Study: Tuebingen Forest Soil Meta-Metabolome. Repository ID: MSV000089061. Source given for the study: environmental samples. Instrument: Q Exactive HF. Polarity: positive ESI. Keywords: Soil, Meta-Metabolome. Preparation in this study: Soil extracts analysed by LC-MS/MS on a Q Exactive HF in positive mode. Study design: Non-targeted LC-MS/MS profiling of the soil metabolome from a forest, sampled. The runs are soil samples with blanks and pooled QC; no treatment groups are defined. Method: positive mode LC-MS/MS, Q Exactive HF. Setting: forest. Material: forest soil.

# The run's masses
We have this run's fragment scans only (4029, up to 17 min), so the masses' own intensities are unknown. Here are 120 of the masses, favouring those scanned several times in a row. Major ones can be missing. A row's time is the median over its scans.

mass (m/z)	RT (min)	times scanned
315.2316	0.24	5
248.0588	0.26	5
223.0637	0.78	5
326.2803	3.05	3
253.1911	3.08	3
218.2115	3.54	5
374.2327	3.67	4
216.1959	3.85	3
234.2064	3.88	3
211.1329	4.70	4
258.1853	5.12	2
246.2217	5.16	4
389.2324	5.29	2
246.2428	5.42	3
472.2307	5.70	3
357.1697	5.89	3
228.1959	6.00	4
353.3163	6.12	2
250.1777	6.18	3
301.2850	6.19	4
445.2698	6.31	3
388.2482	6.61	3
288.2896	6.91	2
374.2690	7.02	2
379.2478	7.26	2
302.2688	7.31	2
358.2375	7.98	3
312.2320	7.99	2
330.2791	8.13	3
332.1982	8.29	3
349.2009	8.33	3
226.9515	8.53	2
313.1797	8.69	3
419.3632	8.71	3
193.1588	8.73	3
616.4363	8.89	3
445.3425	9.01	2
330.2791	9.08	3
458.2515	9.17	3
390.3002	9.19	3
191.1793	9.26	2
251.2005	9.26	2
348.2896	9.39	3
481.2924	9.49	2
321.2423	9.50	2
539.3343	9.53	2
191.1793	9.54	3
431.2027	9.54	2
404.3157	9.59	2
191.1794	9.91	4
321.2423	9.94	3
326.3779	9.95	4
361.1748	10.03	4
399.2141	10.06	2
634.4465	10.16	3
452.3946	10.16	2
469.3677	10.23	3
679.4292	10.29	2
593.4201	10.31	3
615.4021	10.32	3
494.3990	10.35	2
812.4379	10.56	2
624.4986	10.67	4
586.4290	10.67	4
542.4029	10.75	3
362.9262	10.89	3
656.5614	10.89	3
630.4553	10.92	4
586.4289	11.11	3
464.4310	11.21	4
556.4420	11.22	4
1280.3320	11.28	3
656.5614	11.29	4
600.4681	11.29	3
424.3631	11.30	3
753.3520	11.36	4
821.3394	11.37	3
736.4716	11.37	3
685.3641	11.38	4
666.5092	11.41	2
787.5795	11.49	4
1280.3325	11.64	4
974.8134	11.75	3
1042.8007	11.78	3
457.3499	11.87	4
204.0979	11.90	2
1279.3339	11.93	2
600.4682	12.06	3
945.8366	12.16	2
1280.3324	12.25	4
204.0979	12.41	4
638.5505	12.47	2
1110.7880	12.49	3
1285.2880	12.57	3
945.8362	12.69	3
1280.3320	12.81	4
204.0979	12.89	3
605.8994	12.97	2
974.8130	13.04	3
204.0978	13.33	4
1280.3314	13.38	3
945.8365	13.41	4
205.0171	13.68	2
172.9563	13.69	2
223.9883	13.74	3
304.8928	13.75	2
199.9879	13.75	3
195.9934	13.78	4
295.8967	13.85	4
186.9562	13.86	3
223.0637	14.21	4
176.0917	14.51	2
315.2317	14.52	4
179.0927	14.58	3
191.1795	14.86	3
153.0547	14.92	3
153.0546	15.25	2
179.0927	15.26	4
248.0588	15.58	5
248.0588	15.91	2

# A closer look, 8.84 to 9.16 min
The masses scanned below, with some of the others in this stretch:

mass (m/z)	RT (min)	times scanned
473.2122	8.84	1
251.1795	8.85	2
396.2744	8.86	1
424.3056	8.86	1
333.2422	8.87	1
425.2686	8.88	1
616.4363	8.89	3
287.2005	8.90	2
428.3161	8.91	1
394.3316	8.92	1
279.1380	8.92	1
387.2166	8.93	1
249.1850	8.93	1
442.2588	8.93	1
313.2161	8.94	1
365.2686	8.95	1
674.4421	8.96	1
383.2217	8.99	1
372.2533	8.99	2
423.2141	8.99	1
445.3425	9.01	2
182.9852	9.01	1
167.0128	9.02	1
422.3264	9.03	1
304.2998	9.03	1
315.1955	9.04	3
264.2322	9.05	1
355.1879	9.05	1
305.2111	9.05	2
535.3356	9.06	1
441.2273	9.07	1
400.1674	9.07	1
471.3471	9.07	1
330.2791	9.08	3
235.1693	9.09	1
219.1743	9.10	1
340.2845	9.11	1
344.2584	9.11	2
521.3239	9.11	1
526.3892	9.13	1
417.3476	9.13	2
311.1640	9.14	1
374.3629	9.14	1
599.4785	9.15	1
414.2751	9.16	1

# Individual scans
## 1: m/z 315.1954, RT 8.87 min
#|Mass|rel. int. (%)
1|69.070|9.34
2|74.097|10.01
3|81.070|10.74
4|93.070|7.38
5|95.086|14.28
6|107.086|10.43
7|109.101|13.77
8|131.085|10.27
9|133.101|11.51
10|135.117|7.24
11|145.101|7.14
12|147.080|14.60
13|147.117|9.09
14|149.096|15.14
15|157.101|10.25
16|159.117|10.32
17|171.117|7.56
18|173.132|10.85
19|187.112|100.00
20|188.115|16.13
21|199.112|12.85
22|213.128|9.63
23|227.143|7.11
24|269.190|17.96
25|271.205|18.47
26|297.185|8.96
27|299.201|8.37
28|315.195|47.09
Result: [M+H]+ of C20H26O3; probably CC(C)c1ccc2c(c1)C(=O)CC1C(C)(C(=O)O)CCCC21C or a near isomer. Confidence 0.73. Likely class: Prenol lipids.
Annotated peaks: 69.070 C5H9+; 81.070 C6H9+; 93.070 C7H9+; 95.086 C7H11+; 107.086 C8H11+; 109.101 C8H13+; 131.085 C10H11+; 135.117 C10H15+; 145.101 C11H13+; 147.080 C10H11O+; 147.117 C11H15+; 149.096 C10H13O+; 157.101 C12H13+; 159.117 C12H15+; 171.117 C13H15+; 173.132 C13H17+; 187.112 C13H15O+; 199.112 C14H15O+; 213.128 C15H17O+; 269.190 C19H25O+ loss of CH2O2; 271.205 C19H27O+ loss of CO2; 297.185 C20H25O2+ loss of H2O; 315.195 C20H27O3+ precursor
Structure candidates for C20H26O3 [M+H]+, most likely first: CC(C)c1ccc2c(c1)C(=O)CC1C(C)(C(=O)O)CCCC21C: 25%; 12-Oxograndiflorenic acid, C=C1CC23CCC4C(C)(C(=O)O)CCCC4(C)C2=CC(=O)C1C3: 4%; CC(C)c1ccc2c(c1)C(=O)CC1C(C)(OC=O)CCCC21C: 4%; CC(C)c1ccc2c(c1)C(=O)CC1(C)C(C(=O)O)CCCC21C: 3%; not listed: 64%

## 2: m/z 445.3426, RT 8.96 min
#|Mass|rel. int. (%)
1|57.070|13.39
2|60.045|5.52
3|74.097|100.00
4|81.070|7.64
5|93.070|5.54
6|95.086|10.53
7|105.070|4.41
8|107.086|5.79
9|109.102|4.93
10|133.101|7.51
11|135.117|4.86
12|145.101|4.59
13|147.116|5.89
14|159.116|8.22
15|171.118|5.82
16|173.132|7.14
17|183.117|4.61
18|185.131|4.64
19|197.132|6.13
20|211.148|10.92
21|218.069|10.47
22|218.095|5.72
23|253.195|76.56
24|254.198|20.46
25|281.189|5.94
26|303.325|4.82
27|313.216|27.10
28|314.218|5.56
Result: Best ion formula, uncertain: C27H45N2O3+. Another ion of the same compound would help confirm this. Confidence 0.74.
Annotated peaks: 57.070 C4H9+; 60.045 C2H6NO+; 74.097 C4H12N+; 81.070 C6H9+; 93.070 C7H9+; 95.086 C7H11+; 105.070 C8H9+; 107.086 C8H11+; 109.102 C8H13+; 135.117 C10H15+; 145.101 C11H13+; 159.116 C12H15+; 171.118 C13H15+; 173.132 C13H17+; 183.117 C14H15+; 197.132 C15H17+; 211.148 C16H19+; 253.195 C19H25+; 313.216 C21H29O2+

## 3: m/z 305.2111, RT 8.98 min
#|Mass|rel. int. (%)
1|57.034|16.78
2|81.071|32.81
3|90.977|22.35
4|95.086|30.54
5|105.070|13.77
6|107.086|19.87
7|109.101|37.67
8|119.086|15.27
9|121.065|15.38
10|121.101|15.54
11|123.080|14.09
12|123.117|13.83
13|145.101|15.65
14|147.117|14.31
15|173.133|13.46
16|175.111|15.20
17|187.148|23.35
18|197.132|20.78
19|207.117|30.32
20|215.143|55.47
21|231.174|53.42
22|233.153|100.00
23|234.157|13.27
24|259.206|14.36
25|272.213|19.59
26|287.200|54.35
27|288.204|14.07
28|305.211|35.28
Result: The ion is C19H29O3+. Confidence 0.99.
Annotated peaks: 57.034 C3H5O+; 81.071 C6H9+; 95.086 C7H11+; 105.070 C8H9+; 107.086 C8H11+; 109.101 C8H13+; 119.086 C9H11+; 121.065 C8H9O+; 123.080 C8H11O+; 123.117 C9H15+; 145.101 C11H13+; 147.117 C11H15+; 173.133 C13H17+; 175.111 C12H15O+; 187.148 C14H19+; 207.117 C16H15+; 215.143 C15H19O+ loss of C4H10O2; 231.174 C16H23O+ loss of C3H6O2; 233.153 C15H21O2+ loss of C4H8O; 259.206 C18H27O+ loss of CH2O2; 305.211 C19H29O3+ precursor

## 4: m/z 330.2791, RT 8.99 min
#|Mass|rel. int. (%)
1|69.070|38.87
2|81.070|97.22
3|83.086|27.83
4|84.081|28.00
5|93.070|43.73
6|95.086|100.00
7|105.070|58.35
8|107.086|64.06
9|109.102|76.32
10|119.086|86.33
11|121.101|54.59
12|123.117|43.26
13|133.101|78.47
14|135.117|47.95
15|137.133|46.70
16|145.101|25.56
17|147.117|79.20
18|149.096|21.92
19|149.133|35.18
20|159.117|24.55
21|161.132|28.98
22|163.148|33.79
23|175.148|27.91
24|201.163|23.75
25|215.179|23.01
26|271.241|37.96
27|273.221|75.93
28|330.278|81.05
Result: The ion is C22H36NO+. Confidence 0.97.
Annotated peaks: 69.070 C5H9+; 81.070 C6H9+; 83.086 C6H11+; 84.081 C5H10N+; 93.070 C7H9+; 95.086 C7H11+; 105.070 C8H9+; 107.086 C8H11+; 109.102 C8H13+; 119.086 C9H11+; 123.117 C9H15+; 135.117 C10H15+; 137.133 C10H17+; 145.101 C11H13+; 147.117 C11H15+; 149.096 C10H13O+; 149.133 C11H17+; 159.117 C12H15+; 161.132 C12H17+; 163.148 C12H19+; 175.148 C13H19+; 201.163 C15H21+; 330.278 C22H36NO+ precursor

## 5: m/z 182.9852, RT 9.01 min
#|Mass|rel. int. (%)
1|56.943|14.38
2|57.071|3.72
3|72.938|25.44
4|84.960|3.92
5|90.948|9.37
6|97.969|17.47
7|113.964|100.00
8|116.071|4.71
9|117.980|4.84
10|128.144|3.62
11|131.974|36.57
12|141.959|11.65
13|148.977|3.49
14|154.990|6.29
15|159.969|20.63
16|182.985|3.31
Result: Likely inorganic or metal-containing ion. Confidence 0.80.

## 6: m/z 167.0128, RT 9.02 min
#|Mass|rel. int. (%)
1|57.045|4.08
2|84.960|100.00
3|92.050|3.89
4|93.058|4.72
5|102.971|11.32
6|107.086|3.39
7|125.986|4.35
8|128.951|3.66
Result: Reads as calcium adduct ion (CaC5H7N2O2+). This scan alone may not settle the call. Confidence 0.74.

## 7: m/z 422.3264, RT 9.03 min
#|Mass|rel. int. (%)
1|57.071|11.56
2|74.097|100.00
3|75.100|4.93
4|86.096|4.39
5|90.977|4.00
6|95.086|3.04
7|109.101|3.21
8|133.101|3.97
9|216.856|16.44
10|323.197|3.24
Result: The ion is C25H44NO4+. Confidence 0.98.
Annotated peaks: 57.071 C4H9+

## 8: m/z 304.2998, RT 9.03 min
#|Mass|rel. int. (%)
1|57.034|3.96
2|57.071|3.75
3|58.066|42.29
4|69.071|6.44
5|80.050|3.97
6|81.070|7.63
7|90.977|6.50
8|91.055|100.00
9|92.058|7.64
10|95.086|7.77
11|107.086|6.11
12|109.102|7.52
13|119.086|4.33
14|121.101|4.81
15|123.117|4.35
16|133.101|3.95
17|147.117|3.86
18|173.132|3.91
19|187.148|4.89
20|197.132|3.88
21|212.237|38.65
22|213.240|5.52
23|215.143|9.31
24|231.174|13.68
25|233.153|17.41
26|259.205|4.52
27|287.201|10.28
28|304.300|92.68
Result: [M]+ of C21H38N; probably Benzododecinium, CCCCCCCCCCCC[N+](C)(C)Cc1ccccc1 or a near isomer. Confidence 0.82. Likely class: Benzene and substituted derivatives. This scan alone may not settle the call.
Annotated peaks: 58.066 C3H8N+; 69.071 C5H9+; 81.070 C6H9+; 91.055 C7H7+; 95.086 C7H11+; 107.086 C8H11+; 109.102 C8H13+; 119.086 C9H11+; 123.117 C9H15+; 212.237 C14H30N+ loss of C7H8; 304.300 C21H38N+ precursor

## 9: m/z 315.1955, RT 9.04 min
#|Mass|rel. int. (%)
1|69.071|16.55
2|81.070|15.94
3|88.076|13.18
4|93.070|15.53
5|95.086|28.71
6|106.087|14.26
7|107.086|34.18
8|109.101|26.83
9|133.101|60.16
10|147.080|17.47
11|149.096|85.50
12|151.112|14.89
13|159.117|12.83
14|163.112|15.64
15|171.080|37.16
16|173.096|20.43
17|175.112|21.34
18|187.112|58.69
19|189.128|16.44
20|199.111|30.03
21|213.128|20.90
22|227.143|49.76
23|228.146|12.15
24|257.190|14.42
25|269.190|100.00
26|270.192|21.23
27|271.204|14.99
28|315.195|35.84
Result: Likely formula C20H26O3 ([M+H]+, ion C20H27O3+). Confidence 0.78. Likely class: Prenol lipids.
Annotated peaks: 69.071 C5H9+; 81.070 C6H9+; 93.070 C7H9+; 95.086 C7H11+; 107.086 C8H11+; 109.101 C8H13+; 147.080 C10H11O+; 149.096 C10H13O+; 151.112 C10H15O+; 159.117 C12H15+; 163.112 C11H15O+; 171.080 C12H11O+; 173.096 C12H13O+; 175.112 C12H15O+; 187.112 C13H15O+; 189.128 C13H17O+; 199.111 C14H15O+; 213.128 C15H17O+; 227.143 C16H19O+ loss of C4H8O2; 257.190 C18H25O+ loss of C2H2O2; 315.195 C20H27O3+ precursor

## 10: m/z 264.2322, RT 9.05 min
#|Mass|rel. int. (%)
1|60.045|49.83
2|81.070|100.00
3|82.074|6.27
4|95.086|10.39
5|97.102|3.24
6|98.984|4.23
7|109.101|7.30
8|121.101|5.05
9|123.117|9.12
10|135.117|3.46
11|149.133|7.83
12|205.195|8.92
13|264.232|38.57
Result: The ion is C17H30NO+. Confidence 1.00. Likely class: Prenol lipids.
Annotated peaks: 60.045 C2H6NO+; 81.070 C6H9+; 95.086 C7H11+; 109.101 C8H13+; 123.117 C9H15+; 149.133 C11H17+; 205.195 C15H25+ loss of C2H5NO; 264.232 C17H30NO+ precursor
Structure candidates for C17H29NO [M+H]+, most likely first: CC(=O)NC1(C)CCC(C(C)=CC=CC(C)C)CC1: 16%; CC(=O)NC(C)(CCC=C(C)C)C1CC=C(C)CC1 (in silico): 6%; CC(=O)NC12CCCC(C)(CCC3C1CC3(C)C)C2: 4%; not listed: 74%

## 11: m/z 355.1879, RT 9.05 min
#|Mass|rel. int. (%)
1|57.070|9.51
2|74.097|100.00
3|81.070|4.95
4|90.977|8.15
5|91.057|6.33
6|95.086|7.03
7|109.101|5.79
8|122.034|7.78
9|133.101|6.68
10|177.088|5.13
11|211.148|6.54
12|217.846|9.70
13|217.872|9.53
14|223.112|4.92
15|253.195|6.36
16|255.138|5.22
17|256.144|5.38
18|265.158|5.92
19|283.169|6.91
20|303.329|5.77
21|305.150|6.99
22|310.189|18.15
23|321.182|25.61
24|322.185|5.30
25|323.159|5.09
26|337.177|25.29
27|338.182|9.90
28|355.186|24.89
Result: Best ion formula, uncertain: C20H28NaO4+. Much of the strong signal is not assigned to this ion.

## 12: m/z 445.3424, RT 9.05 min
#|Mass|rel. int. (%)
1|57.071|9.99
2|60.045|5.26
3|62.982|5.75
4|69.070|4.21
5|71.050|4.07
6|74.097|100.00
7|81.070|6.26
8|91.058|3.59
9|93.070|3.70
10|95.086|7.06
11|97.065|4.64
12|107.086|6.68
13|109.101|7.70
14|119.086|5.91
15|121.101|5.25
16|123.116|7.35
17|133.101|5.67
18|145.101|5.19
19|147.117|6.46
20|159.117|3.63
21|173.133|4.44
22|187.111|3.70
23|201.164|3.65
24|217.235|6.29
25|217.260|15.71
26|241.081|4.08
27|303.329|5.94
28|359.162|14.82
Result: Fragments with one fitting formula: 147.117 C11H15+, 145.101 C11H13+, 119.086 C9H11+, 109.101 C8H13+, 107.086 C8H11+, 95.086 C7H11+, 81.070 C6H9+. No confident formula. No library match.

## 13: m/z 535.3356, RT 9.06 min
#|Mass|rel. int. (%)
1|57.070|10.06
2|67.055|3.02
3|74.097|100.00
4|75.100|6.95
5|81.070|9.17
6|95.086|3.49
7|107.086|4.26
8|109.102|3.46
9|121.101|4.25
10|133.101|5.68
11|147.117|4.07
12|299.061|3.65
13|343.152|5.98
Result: Fragments with one fitting formula: 81.070 C6H9+, 74.097 C4H12N+. No confident formula. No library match.

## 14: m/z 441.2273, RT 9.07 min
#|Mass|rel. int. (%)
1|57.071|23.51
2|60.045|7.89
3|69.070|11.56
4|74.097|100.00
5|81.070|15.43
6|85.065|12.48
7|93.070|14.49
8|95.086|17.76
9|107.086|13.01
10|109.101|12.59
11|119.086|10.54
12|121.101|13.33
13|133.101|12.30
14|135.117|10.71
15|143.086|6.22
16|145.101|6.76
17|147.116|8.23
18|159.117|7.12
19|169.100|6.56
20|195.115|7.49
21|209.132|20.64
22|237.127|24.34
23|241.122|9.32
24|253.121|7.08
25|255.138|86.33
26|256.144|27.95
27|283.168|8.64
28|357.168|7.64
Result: Fragments with one fitting formula: 159.117 C12H15+, 143.086 C11H11+, 119.086 C9H11+, 109.101 C8H13+, 107.086 C8H11+, 95.086 C7H11+, 93.070 C7H9+, 85.065 C5H9O+, 81.070 C6H9+, 74.097 C4H12N+, 69.070 C5H9+, 60.045 C2H6NO+. No confident formula. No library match.

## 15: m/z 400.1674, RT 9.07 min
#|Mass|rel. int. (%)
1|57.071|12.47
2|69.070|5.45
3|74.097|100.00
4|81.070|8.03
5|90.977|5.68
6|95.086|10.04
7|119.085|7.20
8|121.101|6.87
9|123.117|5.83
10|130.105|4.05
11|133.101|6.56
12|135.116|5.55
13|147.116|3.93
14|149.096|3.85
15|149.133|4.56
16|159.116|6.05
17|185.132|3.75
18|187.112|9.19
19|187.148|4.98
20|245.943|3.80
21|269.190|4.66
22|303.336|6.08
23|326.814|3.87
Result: Fragments with one fitting formula: 123.117 C9H15+, 119.085 C9H11+, 95.086 C7H11+, 81.070 C6H9+, 74.097 C4H12N+, 69.070 C5H9+. Candidate ion formulas, none certain: C23H27ClNO3+ 0.23. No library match.

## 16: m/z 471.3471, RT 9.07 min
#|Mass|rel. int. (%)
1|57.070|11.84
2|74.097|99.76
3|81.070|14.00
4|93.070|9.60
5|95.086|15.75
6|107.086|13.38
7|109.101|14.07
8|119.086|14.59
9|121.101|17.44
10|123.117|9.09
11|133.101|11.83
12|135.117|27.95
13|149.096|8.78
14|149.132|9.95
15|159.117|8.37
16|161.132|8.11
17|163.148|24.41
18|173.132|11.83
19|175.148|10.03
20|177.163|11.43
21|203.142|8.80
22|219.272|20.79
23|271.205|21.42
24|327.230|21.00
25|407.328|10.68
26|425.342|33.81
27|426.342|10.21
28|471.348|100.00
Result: The ion is C30H47O4+. Confidence 1.00. Likely class: Prenol lipids.
Annotated peaks: 57.070 C4H9+; 81.070 C6H9+; 93.070 C7H9+; 95.086 C7H11+; 107.086 C8H11+; 109.101 C8H13+; 119.086 C9H11+; 123.117 C9H15+; 135.117 C10H15+; 149.096 C10H13O+; 149.132 C11H17+; 159.117 C12H15+; 163.148 C12H19+; 173.132 C13H17+; 175.148 C13H19+; 425.342 C29H45O2+ loss of CH2O2; 471.348 C30H47O4+ precursor
Structure candidates for C30H46O4 [M+H]+, most likely first: enoxolone, CC1(C(=O)O)CCC2(C)CCC3(C)C(=CC(=O)C4C5(C)CCC(O)C(C)(C)C5CCC43C)C2C1: 7%; CC1(OC=O)CCC2(C)CCC3(C)C(=CC(=O)C4C5(C)CCC(O)C(C)(C)C5CCC43C)C2C1: 5%; not listed: 88%

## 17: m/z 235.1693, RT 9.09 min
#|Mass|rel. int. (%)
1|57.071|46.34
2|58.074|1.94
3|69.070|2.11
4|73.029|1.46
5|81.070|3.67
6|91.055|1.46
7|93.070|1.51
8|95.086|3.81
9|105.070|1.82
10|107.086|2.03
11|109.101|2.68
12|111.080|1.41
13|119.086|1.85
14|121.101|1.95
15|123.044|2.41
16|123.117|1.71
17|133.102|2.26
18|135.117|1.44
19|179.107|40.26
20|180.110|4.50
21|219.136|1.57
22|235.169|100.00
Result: [M+H]+ of C15H22O2, probably 3,5-Ditert-butyl-4-hydroxybenzaldehyde, CC(C)(C)c1cc(C=O)cc(C(C)(C)C)c1O. Confidence 0.84.
Annotated peaks: 57.071 C4H9+; 69.070 C5H9+; 81.070 C6H9+; 95.086 C7H11+; 107.086 C8H11+; 109.101 C8H13+; 123.044 C7H7O2+; 179.107 C11H15O2+ loss of C4H8; 235.169 C15H23O2+ precursor
Structure candidates for C15H22O2 [M+H]+, most likely first: 3,5-Ditert-butyl-4-hydroxybenzaldehyde, CC(C)(C)c1cc(C=O)cc(C(C)(C)C)c1O: 84%; 3,5-Di-tert-butylsalicylaldehyde, CC(C)(C)c1cc(C=O)c(O)c(C(C)(C)C)c1: 6%; not listed: 10%

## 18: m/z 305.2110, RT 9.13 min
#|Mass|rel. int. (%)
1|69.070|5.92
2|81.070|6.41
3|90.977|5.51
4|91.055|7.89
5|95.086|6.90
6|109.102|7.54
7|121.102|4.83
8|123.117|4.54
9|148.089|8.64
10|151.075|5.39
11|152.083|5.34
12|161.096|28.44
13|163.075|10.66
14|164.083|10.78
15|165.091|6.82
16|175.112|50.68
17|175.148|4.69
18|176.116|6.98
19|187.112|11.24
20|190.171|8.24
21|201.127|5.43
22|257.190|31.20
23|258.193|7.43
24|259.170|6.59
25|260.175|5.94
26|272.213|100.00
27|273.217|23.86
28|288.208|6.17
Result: Likely formula C19H28O3 ([M+H]+, ion C19H29O3+). Confidence 0.85.
Annotated peaks: 69.070 C5H9+; 81.070 C6H9+; 91.055 C7H7+; 95.086 C7H11+; 109.102 C8H13+; 123.117 C9H15+; 151.075 C9H11O2+; 161.096 C11H13O+; 163.075 C10H11O2+; 164.083 C10H12O2+•; 165.091 C10H13O2+; 175.112 C12H15O+; 175.148 C13H19+; 187.112 C13H15O+; 201.127 C14H17O+; 257.190 C18H25O+ loss of CH4O2; 259.170 C17H23O2+ loss of C2H6O

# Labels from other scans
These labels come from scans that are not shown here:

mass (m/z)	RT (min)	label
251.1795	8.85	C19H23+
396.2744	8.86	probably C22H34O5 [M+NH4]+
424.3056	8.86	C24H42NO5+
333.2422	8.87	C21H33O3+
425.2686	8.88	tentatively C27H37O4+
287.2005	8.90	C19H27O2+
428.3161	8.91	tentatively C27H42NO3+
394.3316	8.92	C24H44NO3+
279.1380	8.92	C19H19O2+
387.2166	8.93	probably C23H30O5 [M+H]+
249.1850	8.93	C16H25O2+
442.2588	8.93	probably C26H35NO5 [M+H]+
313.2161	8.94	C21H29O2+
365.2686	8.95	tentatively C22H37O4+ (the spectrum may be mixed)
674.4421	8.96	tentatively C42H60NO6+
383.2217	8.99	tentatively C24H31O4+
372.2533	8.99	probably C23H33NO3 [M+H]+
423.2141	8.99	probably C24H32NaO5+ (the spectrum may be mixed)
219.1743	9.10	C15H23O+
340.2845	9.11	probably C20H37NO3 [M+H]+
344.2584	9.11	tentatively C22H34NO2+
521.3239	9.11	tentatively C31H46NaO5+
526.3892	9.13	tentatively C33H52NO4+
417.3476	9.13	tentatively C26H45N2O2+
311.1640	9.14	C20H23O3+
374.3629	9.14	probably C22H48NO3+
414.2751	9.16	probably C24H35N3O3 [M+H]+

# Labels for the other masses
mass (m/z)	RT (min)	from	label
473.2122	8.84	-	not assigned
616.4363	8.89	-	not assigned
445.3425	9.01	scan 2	tentatively C27H45N2O3+
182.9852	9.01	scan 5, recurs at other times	probably an inorganic or metal-containing ion (perhaps background, or a peak's tail)
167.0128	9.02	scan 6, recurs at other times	probably a calcium adduct ion (perhaps background, or a peak's tail)
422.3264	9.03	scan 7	C25H44NO4+
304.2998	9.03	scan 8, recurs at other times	likely Benzododecinium or an isomer, C21H38N [M]+, usually a lab contaminant (perhaps background, or a peak's tail)
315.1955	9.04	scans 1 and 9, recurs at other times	likely CC(C)c1ccc2c(c1)C(=O)CC1C(C)(C(=O)O)CCCC21C or an isomer, C20H26O3 [M+H]+ (perhaps background, or a peak's tail)
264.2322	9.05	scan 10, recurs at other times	C17H30NO+ (perhaps background, or a peak's tail)
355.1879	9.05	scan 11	tentatively C20H28NaO4+ (the spectrum may be mixed)
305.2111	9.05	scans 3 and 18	probably C19H28O3 [M+H]+
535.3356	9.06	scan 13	not assigned
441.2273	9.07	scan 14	not assigned
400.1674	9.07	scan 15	not assigned
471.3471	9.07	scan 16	C30H47O4+
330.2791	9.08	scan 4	C22H36NO+
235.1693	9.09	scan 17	likely 3,5-Ditert-butyl-4-hydroxybenzaldehyde, C15H22O2 [M+H]+, usually a lab contaminant
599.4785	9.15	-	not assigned